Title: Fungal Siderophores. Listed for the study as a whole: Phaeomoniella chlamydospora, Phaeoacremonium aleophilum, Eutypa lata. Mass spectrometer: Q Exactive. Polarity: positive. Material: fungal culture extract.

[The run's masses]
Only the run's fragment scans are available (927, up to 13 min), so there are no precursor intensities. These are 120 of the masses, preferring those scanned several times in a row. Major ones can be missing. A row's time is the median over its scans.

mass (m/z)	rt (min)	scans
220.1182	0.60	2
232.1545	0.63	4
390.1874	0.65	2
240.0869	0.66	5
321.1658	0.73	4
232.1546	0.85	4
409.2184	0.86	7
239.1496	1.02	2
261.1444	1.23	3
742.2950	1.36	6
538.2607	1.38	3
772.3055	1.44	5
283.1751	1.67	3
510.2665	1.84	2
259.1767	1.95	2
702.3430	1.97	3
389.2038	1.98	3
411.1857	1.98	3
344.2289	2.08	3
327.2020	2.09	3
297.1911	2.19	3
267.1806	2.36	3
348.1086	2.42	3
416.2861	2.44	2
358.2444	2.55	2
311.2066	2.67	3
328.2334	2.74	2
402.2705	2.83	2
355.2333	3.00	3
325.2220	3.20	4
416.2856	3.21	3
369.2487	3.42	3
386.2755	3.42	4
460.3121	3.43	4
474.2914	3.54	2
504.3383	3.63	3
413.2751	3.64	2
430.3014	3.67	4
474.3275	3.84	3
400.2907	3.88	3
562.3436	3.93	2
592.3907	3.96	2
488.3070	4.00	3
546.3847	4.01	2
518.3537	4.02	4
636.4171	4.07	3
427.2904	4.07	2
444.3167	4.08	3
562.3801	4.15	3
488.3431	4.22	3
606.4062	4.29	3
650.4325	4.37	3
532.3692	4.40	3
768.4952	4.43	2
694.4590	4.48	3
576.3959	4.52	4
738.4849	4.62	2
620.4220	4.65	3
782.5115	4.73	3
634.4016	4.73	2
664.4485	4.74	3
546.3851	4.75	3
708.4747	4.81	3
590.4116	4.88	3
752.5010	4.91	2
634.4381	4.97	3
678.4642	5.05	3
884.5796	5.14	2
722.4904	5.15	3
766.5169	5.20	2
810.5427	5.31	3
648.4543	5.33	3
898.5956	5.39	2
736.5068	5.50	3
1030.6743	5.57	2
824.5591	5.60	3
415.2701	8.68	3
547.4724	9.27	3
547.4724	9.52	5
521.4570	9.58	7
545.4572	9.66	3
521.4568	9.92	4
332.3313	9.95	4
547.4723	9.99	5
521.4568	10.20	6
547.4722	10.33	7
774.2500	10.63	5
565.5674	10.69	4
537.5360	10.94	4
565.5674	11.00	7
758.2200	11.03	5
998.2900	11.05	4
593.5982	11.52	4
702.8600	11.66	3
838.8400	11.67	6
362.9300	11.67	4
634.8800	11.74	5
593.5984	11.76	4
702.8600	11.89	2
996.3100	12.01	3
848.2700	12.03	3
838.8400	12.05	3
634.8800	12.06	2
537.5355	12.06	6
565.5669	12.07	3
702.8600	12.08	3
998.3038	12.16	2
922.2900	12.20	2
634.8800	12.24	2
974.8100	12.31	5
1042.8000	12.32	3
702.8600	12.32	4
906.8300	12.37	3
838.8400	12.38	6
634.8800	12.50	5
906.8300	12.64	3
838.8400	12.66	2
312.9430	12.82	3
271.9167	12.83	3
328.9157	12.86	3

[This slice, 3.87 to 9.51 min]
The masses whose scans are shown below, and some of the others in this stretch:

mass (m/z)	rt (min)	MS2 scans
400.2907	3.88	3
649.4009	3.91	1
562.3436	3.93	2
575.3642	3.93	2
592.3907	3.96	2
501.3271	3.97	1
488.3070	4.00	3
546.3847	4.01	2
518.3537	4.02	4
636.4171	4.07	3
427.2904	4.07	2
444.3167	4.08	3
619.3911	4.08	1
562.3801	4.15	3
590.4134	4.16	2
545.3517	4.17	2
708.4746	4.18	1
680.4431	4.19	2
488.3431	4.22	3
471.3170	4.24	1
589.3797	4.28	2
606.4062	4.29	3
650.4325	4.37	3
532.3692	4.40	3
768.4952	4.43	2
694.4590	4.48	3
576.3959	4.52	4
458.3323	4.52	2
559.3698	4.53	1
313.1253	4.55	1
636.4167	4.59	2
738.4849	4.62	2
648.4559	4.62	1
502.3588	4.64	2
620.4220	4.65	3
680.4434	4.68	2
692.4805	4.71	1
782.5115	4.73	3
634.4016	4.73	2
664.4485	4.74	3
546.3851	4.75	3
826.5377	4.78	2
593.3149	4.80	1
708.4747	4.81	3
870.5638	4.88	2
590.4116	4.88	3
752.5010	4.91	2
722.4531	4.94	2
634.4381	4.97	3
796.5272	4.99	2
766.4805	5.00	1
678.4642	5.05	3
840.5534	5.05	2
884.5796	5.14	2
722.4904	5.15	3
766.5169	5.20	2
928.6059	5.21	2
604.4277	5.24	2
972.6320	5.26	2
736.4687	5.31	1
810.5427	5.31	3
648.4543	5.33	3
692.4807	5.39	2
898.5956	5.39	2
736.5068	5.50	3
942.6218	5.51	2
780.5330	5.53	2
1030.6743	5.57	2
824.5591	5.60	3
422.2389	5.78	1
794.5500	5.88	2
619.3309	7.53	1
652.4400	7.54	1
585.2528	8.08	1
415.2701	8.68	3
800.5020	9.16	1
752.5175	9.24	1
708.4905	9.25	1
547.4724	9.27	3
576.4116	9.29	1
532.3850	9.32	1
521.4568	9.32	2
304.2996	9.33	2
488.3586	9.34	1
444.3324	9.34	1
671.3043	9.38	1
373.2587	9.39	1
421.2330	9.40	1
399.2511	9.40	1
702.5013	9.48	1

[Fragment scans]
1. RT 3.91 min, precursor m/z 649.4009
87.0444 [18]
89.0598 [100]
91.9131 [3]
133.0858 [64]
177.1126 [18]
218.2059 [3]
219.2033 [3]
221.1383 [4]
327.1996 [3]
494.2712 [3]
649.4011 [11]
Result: Likely formula C29H60O15 ([M+H]+, ion C29H61O15+). Confidence 0.71.
Candidates for C29H60O15 [M+H]+, with the chance of each: OCCOCCOCCOCCOCCOCCOCCCOCCOCCOCCOCCOCCOCCOCCO (in silico), p=5% | COCCOCCOCCOCCOCCOCCOCCOCCOCCOCCOCCOCCOCCOCCO, p=3% | CC(COCCOCCOCCOCCOCCOCCOCCO)OCCOCCOCCOCCOCCOCCO (in silico), p=3% | other, p=89%
Assigned peaks: 649.4011 C29H61O15+ (precursor) | 89.0598 C4H9O2+ | 87.0444 C4H7O2+

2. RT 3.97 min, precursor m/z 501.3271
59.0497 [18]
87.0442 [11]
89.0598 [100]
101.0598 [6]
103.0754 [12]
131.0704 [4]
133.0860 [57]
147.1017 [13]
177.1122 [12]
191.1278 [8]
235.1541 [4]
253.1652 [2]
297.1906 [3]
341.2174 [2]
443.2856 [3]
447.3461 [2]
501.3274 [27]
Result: Tentative composition C23H49O11+. Confidence 0.89.
Assigned peaks: 501.3274 C23H49O11+ (precursor) | 191.1278 C9H19O4+ | 147.1017 C7H15O3+ | 103.0754 C5H11O2+ | 101.0598 C5H9O2+ | 89.0598 C4H9O2+ | 87.0442 C4H7O2+ | 59.0497 C3H7O+

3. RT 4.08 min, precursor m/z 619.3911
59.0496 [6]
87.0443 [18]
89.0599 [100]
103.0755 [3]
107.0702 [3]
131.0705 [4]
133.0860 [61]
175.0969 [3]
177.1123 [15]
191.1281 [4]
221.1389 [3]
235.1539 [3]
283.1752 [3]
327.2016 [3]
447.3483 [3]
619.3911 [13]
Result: Tentative composition C28H59O14+. Confidence 0.65.
Assigned peaks: 619.3911 C28H59O14+ (precursor) | 131.0705 C6H11O3+ | 89.0599 C4H9O2+ | 87.0443 C4H7O2+ | 59.0496 C3H7O+

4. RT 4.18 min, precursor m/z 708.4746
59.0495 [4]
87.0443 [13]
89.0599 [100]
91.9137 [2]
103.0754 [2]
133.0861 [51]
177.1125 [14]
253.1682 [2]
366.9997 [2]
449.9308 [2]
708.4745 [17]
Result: Likely formula C32H66O15 ([M+NH4]+, ion C32H70NO15+). Confidence 0.84.
Assigned peaks: 708.4745 C32H70NO15+ (precursor) | 89.0599 C4H9O2+ | 87.0443 C4H7O2+ | 59.0495 C3H7O+

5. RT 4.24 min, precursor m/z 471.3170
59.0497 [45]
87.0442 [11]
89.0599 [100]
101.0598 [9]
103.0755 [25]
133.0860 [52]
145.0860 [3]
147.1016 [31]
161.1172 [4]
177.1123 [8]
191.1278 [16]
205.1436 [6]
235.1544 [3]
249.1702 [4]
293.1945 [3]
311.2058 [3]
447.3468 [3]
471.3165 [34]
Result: Likely formula C22H46O10 ([M+H]+, ion C22H47O10+). Confidence 0.85. Likely class: Organooxygen compounds.
Assigned peaks: 471.3165 C22H47O10+ (precursor) | 249.1702 C12H25O5+ | 205.1436 C10H21O4+ | 191.1278 C9H19O4+ | 161.1172 C8H17O3+ | 147.1016 C7H15O3+ | 103.0755 C5H11O2+ | 101.0598 C5H9O2+ | 89.0599 C4H9O2+ | 87.0442 C4H7O2+ | 59.0497 C3H7O+

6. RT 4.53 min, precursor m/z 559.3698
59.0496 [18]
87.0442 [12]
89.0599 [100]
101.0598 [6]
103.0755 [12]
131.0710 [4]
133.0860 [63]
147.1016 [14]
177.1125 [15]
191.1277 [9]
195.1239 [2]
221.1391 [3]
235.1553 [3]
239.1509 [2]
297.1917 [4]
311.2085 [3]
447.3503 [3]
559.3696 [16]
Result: Tentative composition C26H55O12+. Confidence 0.85.
Assigned peaks: 559.3696 C26H55O12+ (precursor) | 191.1277 C9H19O4+ | 147.1016 C7H15O3+ | 103.0755 C5H11O2+ | 101.0598 C5H9O2+ | 89.0599 C4H9O2+ | 87.0442 C4H7O2+ | 59.0496 C3H7O+

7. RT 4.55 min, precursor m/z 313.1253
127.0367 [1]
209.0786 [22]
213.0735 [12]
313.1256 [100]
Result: [M+Na]+ of C13H22O7; best candidate, uncertain: COC(=O)CC(C)OC(=O)CC(C)OC(=O)CC(C)O. Confidence 0.61.
Candidates for C13H22O7 [M+Na]+, with the chance of each: COC(=O)CC(C)OC(=O)CC(C)OC(=O)CC(C)O, p=61% | other, p=39%
Assigned peaks: 313.1256 C13H22NaO7+ (precursor) | 213.0735 C8H14NaO5+ | 209.0786 C9H14NaO4+ | 127.0367 C4H8NaO3+

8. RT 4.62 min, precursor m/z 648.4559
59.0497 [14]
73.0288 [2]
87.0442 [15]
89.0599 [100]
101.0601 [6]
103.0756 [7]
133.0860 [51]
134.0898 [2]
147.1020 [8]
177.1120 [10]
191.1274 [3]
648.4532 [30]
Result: Likely formula C30H62O13 ([M+NH4]+, ion C30H66NO13+). Confidence 0.76. Likely class: Organooxygen compounds.
Candidates for C30H62O13 [M+NH4]+, with the chance of each: CC(CO)OCC(C)OCC(C)OCC(C)OCC(C)OCC(C)OCCOCCOCCOCCOCCOCCO (in silico), p=10% | CCCCCCOCCOCCOCCOCCOCCOCCOCCOCCOCCOCCOCCOCCO, p=3% | other, p=87%
Assigned peaks: 648.4532 C30H66NO13+ (precursor) | 147.1020 C7H15O3+ | 103.0756 C5H11O2+ | 101.0601 C5H9O2+ | 89.0599 C4H9O2+ | 87.0442 C4H7O2+ | 59.0497 C3H7O+

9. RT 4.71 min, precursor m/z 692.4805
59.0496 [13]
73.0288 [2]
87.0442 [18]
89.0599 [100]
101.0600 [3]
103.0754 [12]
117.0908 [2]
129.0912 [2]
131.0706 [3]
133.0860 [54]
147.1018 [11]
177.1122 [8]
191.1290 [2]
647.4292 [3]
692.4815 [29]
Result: Tentative composition C32H70NO14+. Confidence 0.67.
Candidates for C32H66O14 [M+NH4]+, with the chance of each: CC(CO)OCC(C)OCC(C)OCC(C)OCC(C)OCC(C)OCCOCCOCCOCCOCCOCCOCCO (in silico), p=10% | other, p=90%
Assigned peaks: 692.4815 C32H70NO14+ (precursor) | 147.1018 C7H15O3+ | 103.0754 C5H11O2+ | 89.0599 C4H9O2+ | 87.0442 C4H7O2+ | 59.0496 C3H7O+

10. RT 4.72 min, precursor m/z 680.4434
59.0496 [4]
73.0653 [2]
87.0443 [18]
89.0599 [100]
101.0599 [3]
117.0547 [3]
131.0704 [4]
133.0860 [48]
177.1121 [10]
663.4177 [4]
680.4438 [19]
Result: Likely formula C30H62O15 ([M+NH4]+, ion C30H66NO15+). Confidence 0.87.
Candidates for C30H62O15 [M+NH4]+, with the chance of each: CCOCCOCCOCCOCCOCCOCCOCCOCCOCCOCCOCCOCCOCCOCCO, p=43% | OCCOCCOCCOCCOCCOCCOCCCCOCCOCCOCCOCCOCCOCCOCCO, p=17% | other, p=40%
Assigned peaks: 680.4438 C30H66NO15+ (precursor) | 89.0599 C4H9O2+ | 87.0443 C4H7O2+ | 59.0496 C3H7O+

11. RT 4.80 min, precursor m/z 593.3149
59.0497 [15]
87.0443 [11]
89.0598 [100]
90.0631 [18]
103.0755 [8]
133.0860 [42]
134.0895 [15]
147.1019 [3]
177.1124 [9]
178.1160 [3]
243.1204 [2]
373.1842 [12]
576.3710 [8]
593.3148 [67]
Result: Low-mass fragments fit 103.0755 C5H11O2+, 89.0598 C4H9O2+, 87.0443 C4H7O2+, 59.0497 C3H7O+. Tentative formulas, best first: C32H49O8S+ 0.25; C26H50NaO13+ 0.24.

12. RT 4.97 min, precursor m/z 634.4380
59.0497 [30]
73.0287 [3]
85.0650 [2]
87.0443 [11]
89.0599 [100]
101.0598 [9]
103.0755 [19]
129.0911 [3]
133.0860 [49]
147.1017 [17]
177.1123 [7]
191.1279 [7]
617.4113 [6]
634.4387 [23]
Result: Likely formula C29H60O13 ([M+NH4]+, ion C29H64NO13+). Confidence 0.88. Likely class: Organooxygen compounds.
Candidates for C29H60O13 [M+NH4]+, with the chance of each: CCCCOCCOCCOCCOCCOCCOCCOCCOCCOCCOCCOCCOCCOC, p=14% | other, p=86%
Assigned peaks: 634.4387 C29H64NO13+ (precursor) | 617.4113 C29H61O13+ (NH3 lost) | 191.1279 C9H19O4+ | 147.1017 C7H15O3+ | 103.0755 C5H11O2+ | 101.0598 C5H9O2+ | 89.0599 C4H9O2+ | 87.0443 C4H7O2+ | 59.0497 C3H7O+

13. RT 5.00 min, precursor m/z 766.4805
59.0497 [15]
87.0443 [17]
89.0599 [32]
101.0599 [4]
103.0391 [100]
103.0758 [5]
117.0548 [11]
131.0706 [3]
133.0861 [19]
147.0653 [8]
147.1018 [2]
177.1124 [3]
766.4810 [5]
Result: [M+NH4]+ of C34H68O17; best candidate, uncertain: CC(C)(C)OC(=O)COCCOCCOCCOCCOCCOCCOCCOCCOCCOCCOCCOCCOCCOCCO. Confidence 0.52.
Candidates for C34H68O17 [M+NH4]+, with the chance of each: CC(C)(C)OC(=O)COCCOCCOCCOCCOCCOCCOCCOCCOCCOCCOCCOCCOCCOCCO, p=52% | other, p=48%
Assigned peaks: 766.4810 C34H72NO17+ (precursor) | 147.0653 C6H11O4+ | 117.0548 C5H9O3+ | 103.0758 C5H11O2+ | 103.0391 C4H7O3+ | 89.0599 C4H9O2+ | 87.0443 C4H7O2+ | 59.0497 C3H7O+

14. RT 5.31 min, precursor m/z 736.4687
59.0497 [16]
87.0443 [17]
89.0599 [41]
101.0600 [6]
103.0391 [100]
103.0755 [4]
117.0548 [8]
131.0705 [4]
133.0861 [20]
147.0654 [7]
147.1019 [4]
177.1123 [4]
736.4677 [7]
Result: Likely formula C33H66O16 ([M+NH4]+, ion C33H70NO16+). Confidence 0.75.
Candidates for C33H66O16 [M+NH4]+, with the chance of each: COCCOCCOCCOCCOCCOCCOCCOCCOCCOCCOCCOCCOCCOCC(=O)OC(C)(C)C, p=24% | COC(=O)CCOCCOCCOCCOCCOCCOCCOCCOCCOCCOCCOCCOCCOCCOC(C)C (in silico), p=4% | other, p=72%
Assigned peaks: 736.4677 C33H70NO16+ (precursor) | 147.0654 C6H11O4+ | 117.0548 C5H9O3+ | 103.0755 C5H11O2+ | 103.0391 C4H7O3+ | 101.0600 C5H9O2+ | 89.0599 C4H9O2+ | 87.0443 C4H7O2+ | 59.0497 C3H7O+

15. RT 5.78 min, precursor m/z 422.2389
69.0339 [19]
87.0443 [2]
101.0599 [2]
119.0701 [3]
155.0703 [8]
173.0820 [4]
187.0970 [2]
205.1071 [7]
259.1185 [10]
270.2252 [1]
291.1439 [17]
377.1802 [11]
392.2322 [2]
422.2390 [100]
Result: Tentative composition C19H36NO9+. Confidence 0.51.
Assigned peaks: 422.2390 C19H36NO9+ (precursor) | 377.1802 C17H29O9+ (C2H7N lost) | 291.1439 C13H23O7+ | 259.1185 C12H19O6+ | 205.1071 C9H17O5+ | 187.0970 C9H15O4+ | 173.0820 C8H13O4+ | 155.0703 C8H11O3+ | 119.0701 C5H11O3+ | 101.0599 C5H9O2+ | 87.0443 C4H7O2+ | 69.0339 C4H5O+

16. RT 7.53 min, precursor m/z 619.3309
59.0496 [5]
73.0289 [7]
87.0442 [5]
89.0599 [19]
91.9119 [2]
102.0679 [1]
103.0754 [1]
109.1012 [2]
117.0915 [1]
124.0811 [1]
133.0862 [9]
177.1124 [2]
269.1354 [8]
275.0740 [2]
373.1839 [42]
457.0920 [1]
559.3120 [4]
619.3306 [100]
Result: Low-mass fragments fit 89.0599 C4H9O2+, 87.0442 C4H7O2+, 73.0289 C3H5O2+, 59.0496 C3H7O+. Tentative formulas, best first: C28H52NaO13+ 0.18.

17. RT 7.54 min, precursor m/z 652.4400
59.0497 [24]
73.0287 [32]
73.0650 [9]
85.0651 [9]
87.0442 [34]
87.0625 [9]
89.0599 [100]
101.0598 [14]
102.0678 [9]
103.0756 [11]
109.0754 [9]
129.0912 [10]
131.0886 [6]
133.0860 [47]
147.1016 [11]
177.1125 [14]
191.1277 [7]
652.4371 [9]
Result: Low-mass fragments fit 147.1016 C7H15O3+, 129.0912 C7H13O2+, 103.0756 C5H11O2+, 101.0598 C5H9O2+, 89.0599 C4H9O2+, 87.0442 C4H7O2+, 85.0651 C5H9O+, 73.0650 C4H9O+, 73.0287 C3H5O2+, 59.0497 C3H7O+. Tentative formulas, best first: C34H63NNaO9+ 0.26; C36H62NO9+ 0.09.

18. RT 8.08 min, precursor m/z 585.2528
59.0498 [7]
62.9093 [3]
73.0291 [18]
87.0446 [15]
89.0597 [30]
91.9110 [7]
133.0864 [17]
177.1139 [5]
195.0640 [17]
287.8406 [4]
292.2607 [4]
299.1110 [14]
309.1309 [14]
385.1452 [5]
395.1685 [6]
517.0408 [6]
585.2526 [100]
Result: Tentative composition C26H42NaO13+. Confidence 0.64.
Assigned peaks: 585.2526 C26H42NaO13+ (precursor) | 395.1685 C18H28NaO8+ | 309.1309 C14H22NaO6+ | 299.1110 C12H20NaO7+ | 195.0640 C8H12NaO4+ | 89.0597 C4H9O2+ | 87.0446 C4H7O2+ | 73.0291 C3H5O2+ | 59.0498 C3H7O+

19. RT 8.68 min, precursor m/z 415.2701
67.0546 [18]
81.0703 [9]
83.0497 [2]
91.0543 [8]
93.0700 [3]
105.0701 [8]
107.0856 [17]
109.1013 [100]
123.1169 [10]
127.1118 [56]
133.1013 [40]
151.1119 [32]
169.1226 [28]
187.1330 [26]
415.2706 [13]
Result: Likely formula C22H38O7 ([M+H]+, ion C22H39O7+). Confidence 0.89.
Candidates for C22H38O7 [M+H]+, with the chance of each: CCCCCC1CC(O)CC(=O)OC(CCCCC)CC(OC(C)=O)CC(=O)O1 (in silico), p=16% | other, p=84%
Assigned peaks: 415.2706 C22H39O7+ (precursor) | 187.1330 C10H19O3+ | 169.1226 C10H17O2+ | 151.1119 C10H15O+ | 127.1118 C8H15O+ | 123.1169 C9H15+ | 109.1013 C8H13+ | 107.0856 C8H11+ | 105.0701 C8H9+ | 91.0543 C7H7+ | 81.0703 C6H9+ | 67.0546 C5H7+

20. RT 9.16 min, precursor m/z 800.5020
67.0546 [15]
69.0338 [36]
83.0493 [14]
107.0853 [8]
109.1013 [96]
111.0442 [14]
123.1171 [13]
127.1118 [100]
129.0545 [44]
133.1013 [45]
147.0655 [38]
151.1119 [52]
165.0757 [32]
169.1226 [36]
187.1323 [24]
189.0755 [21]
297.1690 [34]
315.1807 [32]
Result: Low-mass fragments fit 169.1226 C10H17O2+, 151.1119 C10H15O+, 147.0655 C6H11O4+, 129.0545 C6H9O3+, 127.1118 C8H15O+, 123.1171 C9H15+, 111.0442 C6H7O2+, 109.1013 C8H13+, 107.0853 C8H11+, 83.0493 C5H7O+, 69.0338 C4H5O+, 67.0546 C5H7+.

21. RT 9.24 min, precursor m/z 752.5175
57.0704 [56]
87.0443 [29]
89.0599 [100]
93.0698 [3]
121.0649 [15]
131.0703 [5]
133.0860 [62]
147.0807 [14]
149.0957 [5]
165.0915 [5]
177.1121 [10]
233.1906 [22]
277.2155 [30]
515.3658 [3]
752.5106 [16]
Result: [M+NH4]+ of C38H70O13, probably CC(C)(C)CC(C)(C)c1ccc(OCCOCCOCCOCCOCCOCCOCCOCCOCCOCCOCCOCCO)cc1. Confidence 0.75.
Candidates for C38H70O13 [M+NH4]+, with the chance of each: CC(C)(C)CC(C)(C)c1ccc(OCCOCCOCCOCCOCCOCCOCCOCCOCCOCCOCCOCCO)cc1, p=75% | CCCCCCCCc1ccc(OCCOCCOCCOCCOCCOCCOCCOCCOCCOCCOCCOCCO)cc1, p=4% | other, p=21%
Assigned peaks: 752.5106 C38H74NO13+ (precursor) | 277.2155 C18H29O2+ | 233.1906 C16H25O+ | 165.0915 C10H13O2+ | 149.0957 C10H13O+ | 147.0807 C10H11O+ | 131.0703 C6H11O3+ | 121.0649 C8H9O+ | 89.0599 C4H9O2+ | 87.0443 C4H7O2+ | 57.0704 C4H9+

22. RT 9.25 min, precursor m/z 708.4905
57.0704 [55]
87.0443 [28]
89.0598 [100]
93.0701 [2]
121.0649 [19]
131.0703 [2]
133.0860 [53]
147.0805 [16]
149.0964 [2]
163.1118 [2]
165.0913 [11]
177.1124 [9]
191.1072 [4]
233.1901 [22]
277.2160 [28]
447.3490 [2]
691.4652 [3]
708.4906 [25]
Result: [M+NH4]+ of C36H66O12, probably Octoxynol-11, CC(C)(C)CC(C)(C)c1ccc(OCCOCCOCCOCCOCCOCCOCCOCCOCCOCCOCCO)cc1. Confidence 0.76.
Candidates for C36H66O12 [M+NH4]+, with the chance of each: Octoxynol-11, CC(C)(C)CC(C)(C)c1ccc(OCCOCCOCCOCCOCCOCCOCCOCCOCCOCCOCCO)cc1, p=76% | CCCCCCCCc1ccc(OCCOCCOCCOCCOCCOCCOCCOCCOCCOCCOCCO)cc1, p=3% | other, p=21%
Assigned peaks: 708.4906 C36H70NO12+ (precursor) | 277.2160 C18H29O2+ | 233.1901 C16H25O+ | 165.0913 C10H13O2+ | 147.0805 C10H11O+ | 121.0649 C8H9O+ | 89.0598 C4H9O2+ | 87.0443 C4H7O2+ | 57.0704 C4H9+

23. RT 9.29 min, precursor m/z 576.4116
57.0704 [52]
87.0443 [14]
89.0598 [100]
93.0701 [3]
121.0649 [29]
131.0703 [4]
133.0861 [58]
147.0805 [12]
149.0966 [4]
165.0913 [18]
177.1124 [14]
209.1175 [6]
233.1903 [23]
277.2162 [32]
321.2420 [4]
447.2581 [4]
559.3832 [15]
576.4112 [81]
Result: [M+NH4]+ of C30H54O9; best candidate, uncertain: Anapoe-X-114, CC(C)(C)CC(C)(C)c1ccc(OCCOCCOCCOCCOCCOCCOCCOCCO)cc1. Confidence 0.54.
Candidates for C30H54O9 [M+NH4]+, with the chance of each: Anapoe-X-114, CC(C)(C)CC(C)(C)c1ccc(OCCOCCOCCOCCOCCOCCOCCOCCO)cc1, p=54% | CCCCCCCCc1ccc(OCCOCCOCCOCCOCCOCCOCCOCCO)cc1, p=11% | other, p=35%
Assigned peaks: 576.4112 C30H58NO9+ (precursor) | 559.3832 C30H55O9+ (NH3 lost) | 447.2581 C22H39O9+ | 277.2162 C18H29O2+ | 233.1903 C16H25O+ | 209.1175 C12H17O3+ | 165.0913 C10H13O2+ | 149.0966 C10H13O+ | 147.0805 C10H11O+ | 121.0649 C8H9O+ | 89.0598 C4H9O2+ | 87.0443 C4H7O2+ | 57.0704 C4H9+

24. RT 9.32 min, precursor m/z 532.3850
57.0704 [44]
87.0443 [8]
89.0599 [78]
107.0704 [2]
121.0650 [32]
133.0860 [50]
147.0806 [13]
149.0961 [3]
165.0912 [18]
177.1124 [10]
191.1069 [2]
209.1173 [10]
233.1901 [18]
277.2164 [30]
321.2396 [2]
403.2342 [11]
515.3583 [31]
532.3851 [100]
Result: [M+NH4]+ of C28H50O8, probably CC(C)(C)CC(C)(C)c1ccc(OCCOCCOCCOCCOCCOCCOCCO)cc1. Confidence 0.77.
Candidates for C28H50O8 [M+NH4]+, with the chance of each: CC(C)(C)CC(C)(C)c1ccc(OCCOCCOCCOCCOCCOCCOCCO)cc1, p=77% | other, p=23%
Assigned peaks: 532.3851 C28H54NO8+ (precursor) | 515.3583 C28H51O8+ (NH3 lost) | 403.2342 C20H35O8+ | 277.2164 C18H29O2+ | 233.1901 C16H25O+ | 209.1173 C12H17O3+ | 165.0912 C10H13O2+ | 149.0961 C10H13O+ | 147.0806 C10H11O+ | 121.0650 C8H9O+ | 87.0443 C4H7O2+ | 57.0704 C4H9+

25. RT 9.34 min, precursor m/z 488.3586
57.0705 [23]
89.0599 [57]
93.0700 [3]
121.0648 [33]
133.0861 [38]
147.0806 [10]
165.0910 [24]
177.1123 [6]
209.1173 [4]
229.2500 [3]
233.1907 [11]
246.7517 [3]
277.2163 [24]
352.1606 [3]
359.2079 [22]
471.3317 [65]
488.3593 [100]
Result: [M+NH4]+ of C26H46O7, probably CC(C)(C)CC(C)(C)c1ccc(OCCOCCOCCOCCOCCOCCO)cc1. Confidence 0.78.
Candidates for C26H46O7 [M+NH4]+, with the chance of each: CC(C)(C)CC(C)(C)c1ccc(OCCOCCOCCOCCOCCOCCO)cc1, p=78% | other, p=22%
Assigned peaks: 488.3593 C26H50NO7+ (precursor) | 471.3317 C26H47O7+ (NH3 lost) | 359.2079 C18H31O7+ | 233.1907 C16H25O+ | 209.1173 C12H17O3+ | 165.0910 C10H13O2+ | 147.0806 C10H11O+ | 121.0648 C8H9O+ | 93.0700 C7H9+ | 57.0705 C4H9+

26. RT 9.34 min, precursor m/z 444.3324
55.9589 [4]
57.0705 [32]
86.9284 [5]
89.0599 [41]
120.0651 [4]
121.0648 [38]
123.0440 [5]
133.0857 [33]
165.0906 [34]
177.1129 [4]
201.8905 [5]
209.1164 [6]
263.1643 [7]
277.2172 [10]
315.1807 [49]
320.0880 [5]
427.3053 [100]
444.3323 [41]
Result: [M+NH4]+ of C24H42O6, probably CC(C)(C)CC(C)(C)c1ccc(OCCOCCOCCOCCOCCO)cc1. Confidence 0.75.
Candidates for C24H42O6 [M+NH4]+, with the chance of each: CC(C)(C)CC(C)(C)c1ccc(OCCOCCOCCOCCOCCO)cc1, p=75% | other, p=25%
Assigned peaks: 444.3323 C24H46NO6+ (precursor) | 427.3053 C24H43O6+ (NH3 lost) | 315.1807 C16H27O6+ | 165.0906 C10H13O2+ | 123.0440 C7H7O2+ | 121.0648 C8H9O+ | 57.0705 C4H9+

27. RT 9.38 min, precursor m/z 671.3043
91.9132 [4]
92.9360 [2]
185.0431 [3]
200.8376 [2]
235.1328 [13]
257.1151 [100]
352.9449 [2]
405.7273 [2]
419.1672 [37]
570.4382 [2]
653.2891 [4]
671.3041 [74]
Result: Likely formula C34H48O12 ([M+Na]+, ion C34H48NaO12+). Confidence 0.97.
Candidates for C34H48O12 [M+Na]+, with the chance of each: CCCCCCCc1cc(OC(=O)c2c(CCCCCCC)cc(O)cc2OC2OC(C(O)CO)C(O)C2O)cc(O)c1C(=O)O, p=22% | TPI A, CCCCCCCc1cc(OC(=O)c2c(CCCCCCC)cc(O)cc2OC2OC(CO)C(O)C(O)C2O)cc(O)c1C(=O)O, p=16% | Arenicolin B, CCCCCCCc1cc(OC(=O)c2c(CCCCCCC)cc(O)c(C3OC(CO)C(O)C(O)C3O)c2O)cc(O)c1C(=O)O, p=4% | CCCCCCCc1cc(O)cc(O)c1C(=O)Oc1cc(CCCCCCC)c(C(=O)O)c(OC2OC(C(O)CO)C(O)C2O)c1, p=3% | other, p=55%
Assigned peaks: 671.3041 C34H48NaO12+ (precursor) | 419.1672 C20H28NaO8+ | 257.1151 C14H18NaO3+ | 235.1328 C14H19O3+

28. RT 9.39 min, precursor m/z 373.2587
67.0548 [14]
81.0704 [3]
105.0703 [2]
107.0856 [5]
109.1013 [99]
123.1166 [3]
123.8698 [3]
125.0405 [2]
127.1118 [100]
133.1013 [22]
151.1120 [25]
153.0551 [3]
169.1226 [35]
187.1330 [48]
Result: Composition C20H37O6+; not identified further. Confidence 1.00.
Assigned peaks: 187.1330 C10H19O3+ | 169.1226 C10H17O2+ | 151.1120 C10H15O+ | 127.1118 C8H15O+ | 109.1013 C8H13+ | 107.0856 C8H11+ | 67.0548 C5H7+

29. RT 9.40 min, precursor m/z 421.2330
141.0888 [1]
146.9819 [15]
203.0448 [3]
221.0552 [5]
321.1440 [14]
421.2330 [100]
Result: Likely formula C18H39O7P ([M+Na]+, ion C18H39NaO7P+). Confidence 1.00.
Candidates for C18H39O7P [M+Na]+, with the chance of each: Tri(butoxyethyl)phosphate, CCCCOCCOP(=O)(OCCOCCCC)OCCOCCCC, p=17% | other, p=83%
Assigned peaks: 421.2330 C18H39NaO7P+ (precursor) | 321.1440 C12H27NaO6P+ | 221.0552 C6H15NaO5P+ | 203.0448 C6H13NaO4P+ | 146.9819 C2H5NaO4P+ | 141.0888 C6H14NaO2+

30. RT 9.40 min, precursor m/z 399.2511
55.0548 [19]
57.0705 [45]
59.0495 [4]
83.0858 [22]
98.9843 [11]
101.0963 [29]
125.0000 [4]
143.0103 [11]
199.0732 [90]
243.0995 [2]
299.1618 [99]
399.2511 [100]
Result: Elutes with scan 29, and together they fit one molecule, C18H39O7P, as [M+Na]+ there and [M+H]+ here. Level 2: Tri(butoxyethyl)phosphate | C18H39O7P | [M+H]+ | CCCCOCCOP(=O)(OCCOCCCC)OCCOCCCC A positional isomer or stereoisomer could give the same spectrum.
Assigned peaks: 399.2511 C18H40O7P+ (precursor) | 299.1618 C12H28O6P+ | 243.0995 C8H20O6P+ | 199.0732 C6H16O5P+ | 143.0103 C2H8O5P+ | 125.0000 C2H6O4P+ | 101.0963 C6H13O+ | 98.9843 H4O4P+ | 83.0858 C6H11+ | 59.0495 C3H7O+ | 57.0705 C4H9+ | 55.0548 C4H7+

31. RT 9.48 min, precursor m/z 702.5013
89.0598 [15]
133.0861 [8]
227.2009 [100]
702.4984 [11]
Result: [M+NH4]+ of C34H68O13; probably CCCCCCCCCCCC(=O)OCCOCCOCCOCCOCCOCCOCCOCCOCCOCCOCCO or a near isomer. Confidence 0.75.
Assigned peaks: 702.4984 C34H72NO13+ (precursor) | 227.2009 C14H27O2+ | 89.0598 C4H9O2+

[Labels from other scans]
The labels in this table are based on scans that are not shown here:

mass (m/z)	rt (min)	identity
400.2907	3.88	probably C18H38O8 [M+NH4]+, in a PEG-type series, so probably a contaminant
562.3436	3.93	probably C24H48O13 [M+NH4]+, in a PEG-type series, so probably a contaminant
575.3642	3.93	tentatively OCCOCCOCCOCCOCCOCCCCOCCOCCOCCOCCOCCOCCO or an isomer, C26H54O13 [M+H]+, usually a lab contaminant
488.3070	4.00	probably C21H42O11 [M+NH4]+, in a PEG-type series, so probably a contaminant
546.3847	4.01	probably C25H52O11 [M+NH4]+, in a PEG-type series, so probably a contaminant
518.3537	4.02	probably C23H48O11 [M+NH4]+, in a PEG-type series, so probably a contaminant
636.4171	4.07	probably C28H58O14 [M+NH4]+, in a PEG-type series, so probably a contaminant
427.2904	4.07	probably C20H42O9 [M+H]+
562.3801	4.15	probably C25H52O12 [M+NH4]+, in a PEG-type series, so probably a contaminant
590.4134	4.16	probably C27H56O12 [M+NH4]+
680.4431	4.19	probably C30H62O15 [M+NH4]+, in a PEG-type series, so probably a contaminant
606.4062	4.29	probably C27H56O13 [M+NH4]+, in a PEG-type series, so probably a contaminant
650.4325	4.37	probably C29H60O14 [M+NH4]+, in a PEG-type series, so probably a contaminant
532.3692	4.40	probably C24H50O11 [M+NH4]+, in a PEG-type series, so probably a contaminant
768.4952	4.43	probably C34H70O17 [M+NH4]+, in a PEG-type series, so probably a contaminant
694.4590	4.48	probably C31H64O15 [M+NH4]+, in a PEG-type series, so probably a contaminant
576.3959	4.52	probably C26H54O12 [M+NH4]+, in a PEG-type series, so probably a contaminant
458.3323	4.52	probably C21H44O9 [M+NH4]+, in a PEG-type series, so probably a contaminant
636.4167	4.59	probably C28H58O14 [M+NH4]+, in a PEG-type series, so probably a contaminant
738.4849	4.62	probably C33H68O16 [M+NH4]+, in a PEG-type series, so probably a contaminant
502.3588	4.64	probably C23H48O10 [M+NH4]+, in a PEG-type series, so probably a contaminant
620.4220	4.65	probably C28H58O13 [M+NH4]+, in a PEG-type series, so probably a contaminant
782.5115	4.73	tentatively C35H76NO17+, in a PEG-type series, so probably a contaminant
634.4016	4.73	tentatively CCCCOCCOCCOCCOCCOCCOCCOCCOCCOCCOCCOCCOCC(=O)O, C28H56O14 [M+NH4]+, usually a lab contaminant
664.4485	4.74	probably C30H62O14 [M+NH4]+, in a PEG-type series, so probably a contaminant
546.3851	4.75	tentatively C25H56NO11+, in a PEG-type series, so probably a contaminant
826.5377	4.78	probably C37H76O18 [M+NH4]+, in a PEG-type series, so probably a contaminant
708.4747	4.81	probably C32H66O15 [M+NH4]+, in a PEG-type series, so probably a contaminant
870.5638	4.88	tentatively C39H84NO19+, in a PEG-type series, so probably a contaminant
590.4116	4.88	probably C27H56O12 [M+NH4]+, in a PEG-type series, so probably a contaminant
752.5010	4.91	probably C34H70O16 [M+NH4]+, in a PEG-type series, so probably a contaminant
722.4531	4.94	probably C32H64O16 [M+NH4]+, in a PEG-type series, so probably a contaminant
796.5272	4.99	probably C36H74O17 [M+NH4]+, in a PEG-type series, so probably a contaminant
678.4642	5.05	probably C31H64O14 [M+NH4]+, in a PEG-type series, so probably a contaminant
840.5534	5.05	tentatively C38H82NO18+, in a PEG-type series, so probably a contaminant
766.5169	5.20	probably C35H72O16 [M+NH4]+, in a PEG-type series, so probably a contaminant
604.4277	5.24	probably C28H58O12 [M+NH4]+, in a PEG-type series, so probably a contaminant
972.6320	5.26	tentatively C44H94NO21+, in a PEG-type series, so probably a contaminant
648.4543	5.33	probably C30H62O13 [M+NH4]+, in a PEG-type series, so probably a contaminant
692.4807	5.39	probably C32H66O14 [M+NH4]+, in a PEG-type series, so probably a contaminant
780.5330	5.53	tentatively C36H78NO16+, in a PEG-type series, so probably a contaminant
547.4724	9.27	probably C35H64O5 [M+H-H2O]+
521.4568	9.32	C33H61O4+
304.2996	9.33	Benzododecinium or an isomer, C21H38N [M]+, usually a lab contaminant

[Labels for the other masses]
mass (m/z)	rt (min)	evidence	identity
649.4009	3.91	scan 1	probably C29H60O15 [M+H]+
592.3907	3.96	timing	probably [M+NH4]+ of the molecule that gives 575.3642 (tentatively OCCOCCOCCOCCOCCOCCCCOCCOCCOCCOCCOCCOCCO or an isomer), usually a lab contaminant
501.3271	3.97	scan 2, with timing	probably [M+H]+ of the molecule that gives 518.3537 (C23H48O11), in a PEG-type series, so probably a contaminant
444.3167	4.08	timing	probably [M+NH4]+ of the molecule that gives 427.2904 (C20H42O9)
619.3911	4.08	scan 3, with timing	probably [M+H]+ of the molecule that gives 636.4171 (C28H58O14), in a PEG-type series, so probably a contaminant
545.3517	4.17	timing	probably [M+H]+ of the molecule that gives 562.3801 (C25H52O12), in a PEG-type series, so probably a contaminant
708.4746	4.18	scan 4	probably C32H66O15 [M+NH4]+, in a PEG-type series, so probably a contaminant
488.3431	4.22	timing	probably [M+NH4]+ of the molecule that gives 471.3170 (C22H46O10)
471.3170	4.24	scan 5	probably C22H46O10 [M+H]+
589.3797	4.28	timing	probably [M+H]+ of the molecule that gives 606.4062 (C27H56O13), in a PEG-type series, so probably a contaminant
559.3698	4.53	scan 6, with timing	probably [M+H]+ of the molecule that gives 576.3959 (C26H54O12), in a PEG-type series, so probably a contaminant
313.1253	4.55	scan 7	tentatively COC(=O)CC(C)OC(=O)CC(C)OC(=O)CC(C)O, C13H22O7 [M+Na]+
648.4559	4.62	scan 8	probably C30H62O13 [M+NH4]+
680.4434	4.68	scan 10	probably C30H62O15 [M+NH4]+, in a PEG-type series, so probably a contaminant
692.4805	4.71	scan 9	tentatively C32H70NO14+
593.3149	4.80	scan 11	unassigned
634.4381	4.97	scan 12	probably C29H60O13 [M+NH4]+, in a PEG-type series, so probably a contaminant
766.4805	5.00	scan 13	tentatively CC(C)(C)OC(=O)COCCOCCOCCOCCOCCOCCOCCOCCOCCOCCOCCOCCOCCOCCO, C34H68O17 [M+NH4]+, usually a lab contaminant
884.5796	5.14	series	probably an ethoxylated polymer, one of a series 44.026 Da apart in neutral mass
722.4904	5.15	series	probably an ethoxylated polymer, one of a series 44.026 Da apart in neutral mass
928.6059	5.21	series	probably an ethoxylated polymer, one of a series 44.026 Da apart in neutral mass
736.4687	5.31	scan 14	probably C33H66O16 [M+NH4]+
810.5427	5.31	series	probably an ethoxylated polymer, one of a series 44.026 Da apart in neutral mass
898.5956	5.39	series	probably an ethoxylated polymer, one of a series 44.026 Da apart in neutral mass
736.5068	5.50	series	probably an ethoxylated polymer, one of a series 44.026 Da apart in neutral mass
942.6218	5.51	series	probably an ethoxylated polymer, one of a series 44.026 Da apart in neutral mass
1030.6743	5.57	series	probably an ethoxylated polymer, one of a series 44.026 Da apart in neutral mass
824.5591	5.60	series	probably an ethoxylated polymer, one of a series 44.026 Da apart in neutral mass
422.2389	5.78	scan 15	tentatively C19H36NO9+
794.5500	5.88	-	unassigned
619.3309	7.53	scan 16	unassigned
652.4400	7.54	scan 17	unassigned
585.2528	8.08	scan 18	tentatively C26H42NaO13+
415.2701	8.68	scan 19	probably C22H38O7 [M+H]+
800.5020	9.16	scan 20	unassigned
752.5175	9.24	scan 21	likely CC(C)(C)CC(C)(C)c1ccc(OCCOCCOCCOCCOCCOCCOCCOCCOCCOCCOCCOCCO)cc1, C38H70O13 [M+NH4]+, usually a lab contaminant
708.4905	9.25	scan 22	likely Octoxynol-11, C36H66O12 [M+NH4]+, usually a lab contaminant
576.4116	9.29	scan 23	tentatively Anapoe-X-114, C30H54O9 [M+NH4]+, usually a lab contaminant
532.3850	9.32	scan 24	likely CC(C)(C)CC(C)(C)c1ccc(OCCOCCOCCOCCOCCOCCOCCO)cc1, C28H50O8 [M+NH4]+, usually a lab contaminant
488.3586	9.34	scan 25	likely CC(C)(C)CC(C)(C)c1ccc(OCCOCCOCCOCCOCCOCCO)cc1, C26H46O7 [M+NH4]+, usually a lab contaminant
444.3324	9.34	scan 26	likely CC(C)(C)CC(C)(C)c1ccc(OCCOCCOCCOCCOCCO)cc1, C24H42O6 [M+NH4]+, usually a lab contaminant
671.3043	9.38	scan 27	probably C34H48O12 [M+Na]+
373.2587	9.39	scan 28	C20H37O6+
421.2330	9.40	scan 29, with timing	probably [M+Na]+ of the molecule that gives 399.2511 (putatively Tri(butoxyethyl)phosphate), usually a lab contaminant
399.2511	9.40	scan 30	putatively Tri(butoxyethyl)phosphate, C18H39O7P [M+H]+, usually a lab contaminant
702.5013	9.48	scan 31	likely CCCCCCCCCCCC(=O)OCCOCCOCCOCCOCCOCCOCCOCCOCCOCCOCCO or an isomer, C34H68O13 [M+NH4]+, usually a lab contaminant

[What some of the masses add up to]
- At 3.93 min, 2 masses probably come from one molecule, tentatively OCCOCCOCCOCCOCCOCCCCOCCOCCOCCOCCOCCOCCO or an isomer (C26H54O13), usually a lab contaminant: 575.3642 [M+H]+ and 592.3907 [M+NH4]+.
- At 4.02 min, 2 masses probably come from one molecule, C23H48O11, in a PEG-type series, so probably a contaminant: 518.3537 [M+NH4]+ and 501.3271 [M+H]+.
- At 4.07 min, 2 masses probably come from one molecule, C28H58O14, in a PEG-type series, so probably a contaminant: 636.4171 [M+NH4]+ and 619.3911 [M+H]+.
- At 4.07 min, 2 masses probably come from one molecule, C20H42O9: 427.2904 [M+H]+ and 444.3167 [M+NH4]+.
- At 4.15 min, 2 masses probably come from one molecule, C25H52O12, in a PEG-type series, so probably a contaminant: 562.3801 [M+NH4]+ and 545.3517 [M+H]+.
- At 4.24 min, 2 masses probably come from one molecule, C22H46O10: 471.3170 [M+H]+ and 488.3431 [M+NH4]+.
- At 4.29 min, 2 masses probably come from one molecule, C27H56O13, in a PEG-type series, so probably a contaminant: 606.4062 [M+NH4]+ and 589.3797 [M+H]+.
- At 4.52 min, 2 masses probably come from one molecule, C26H54O12, in a PEG-type series, so probably a contaminant: 576.3959 [M+NH4]+ and 559.3698 [M+H]+.
- At 9.40 min, 2 masses probably come from one molecule, putatively Tri(butoxyethyl)phosphate (C18H39O7P), usually a lab contaminant: 399.2511 [M+H]+ and 421.2330 [M+Na]+.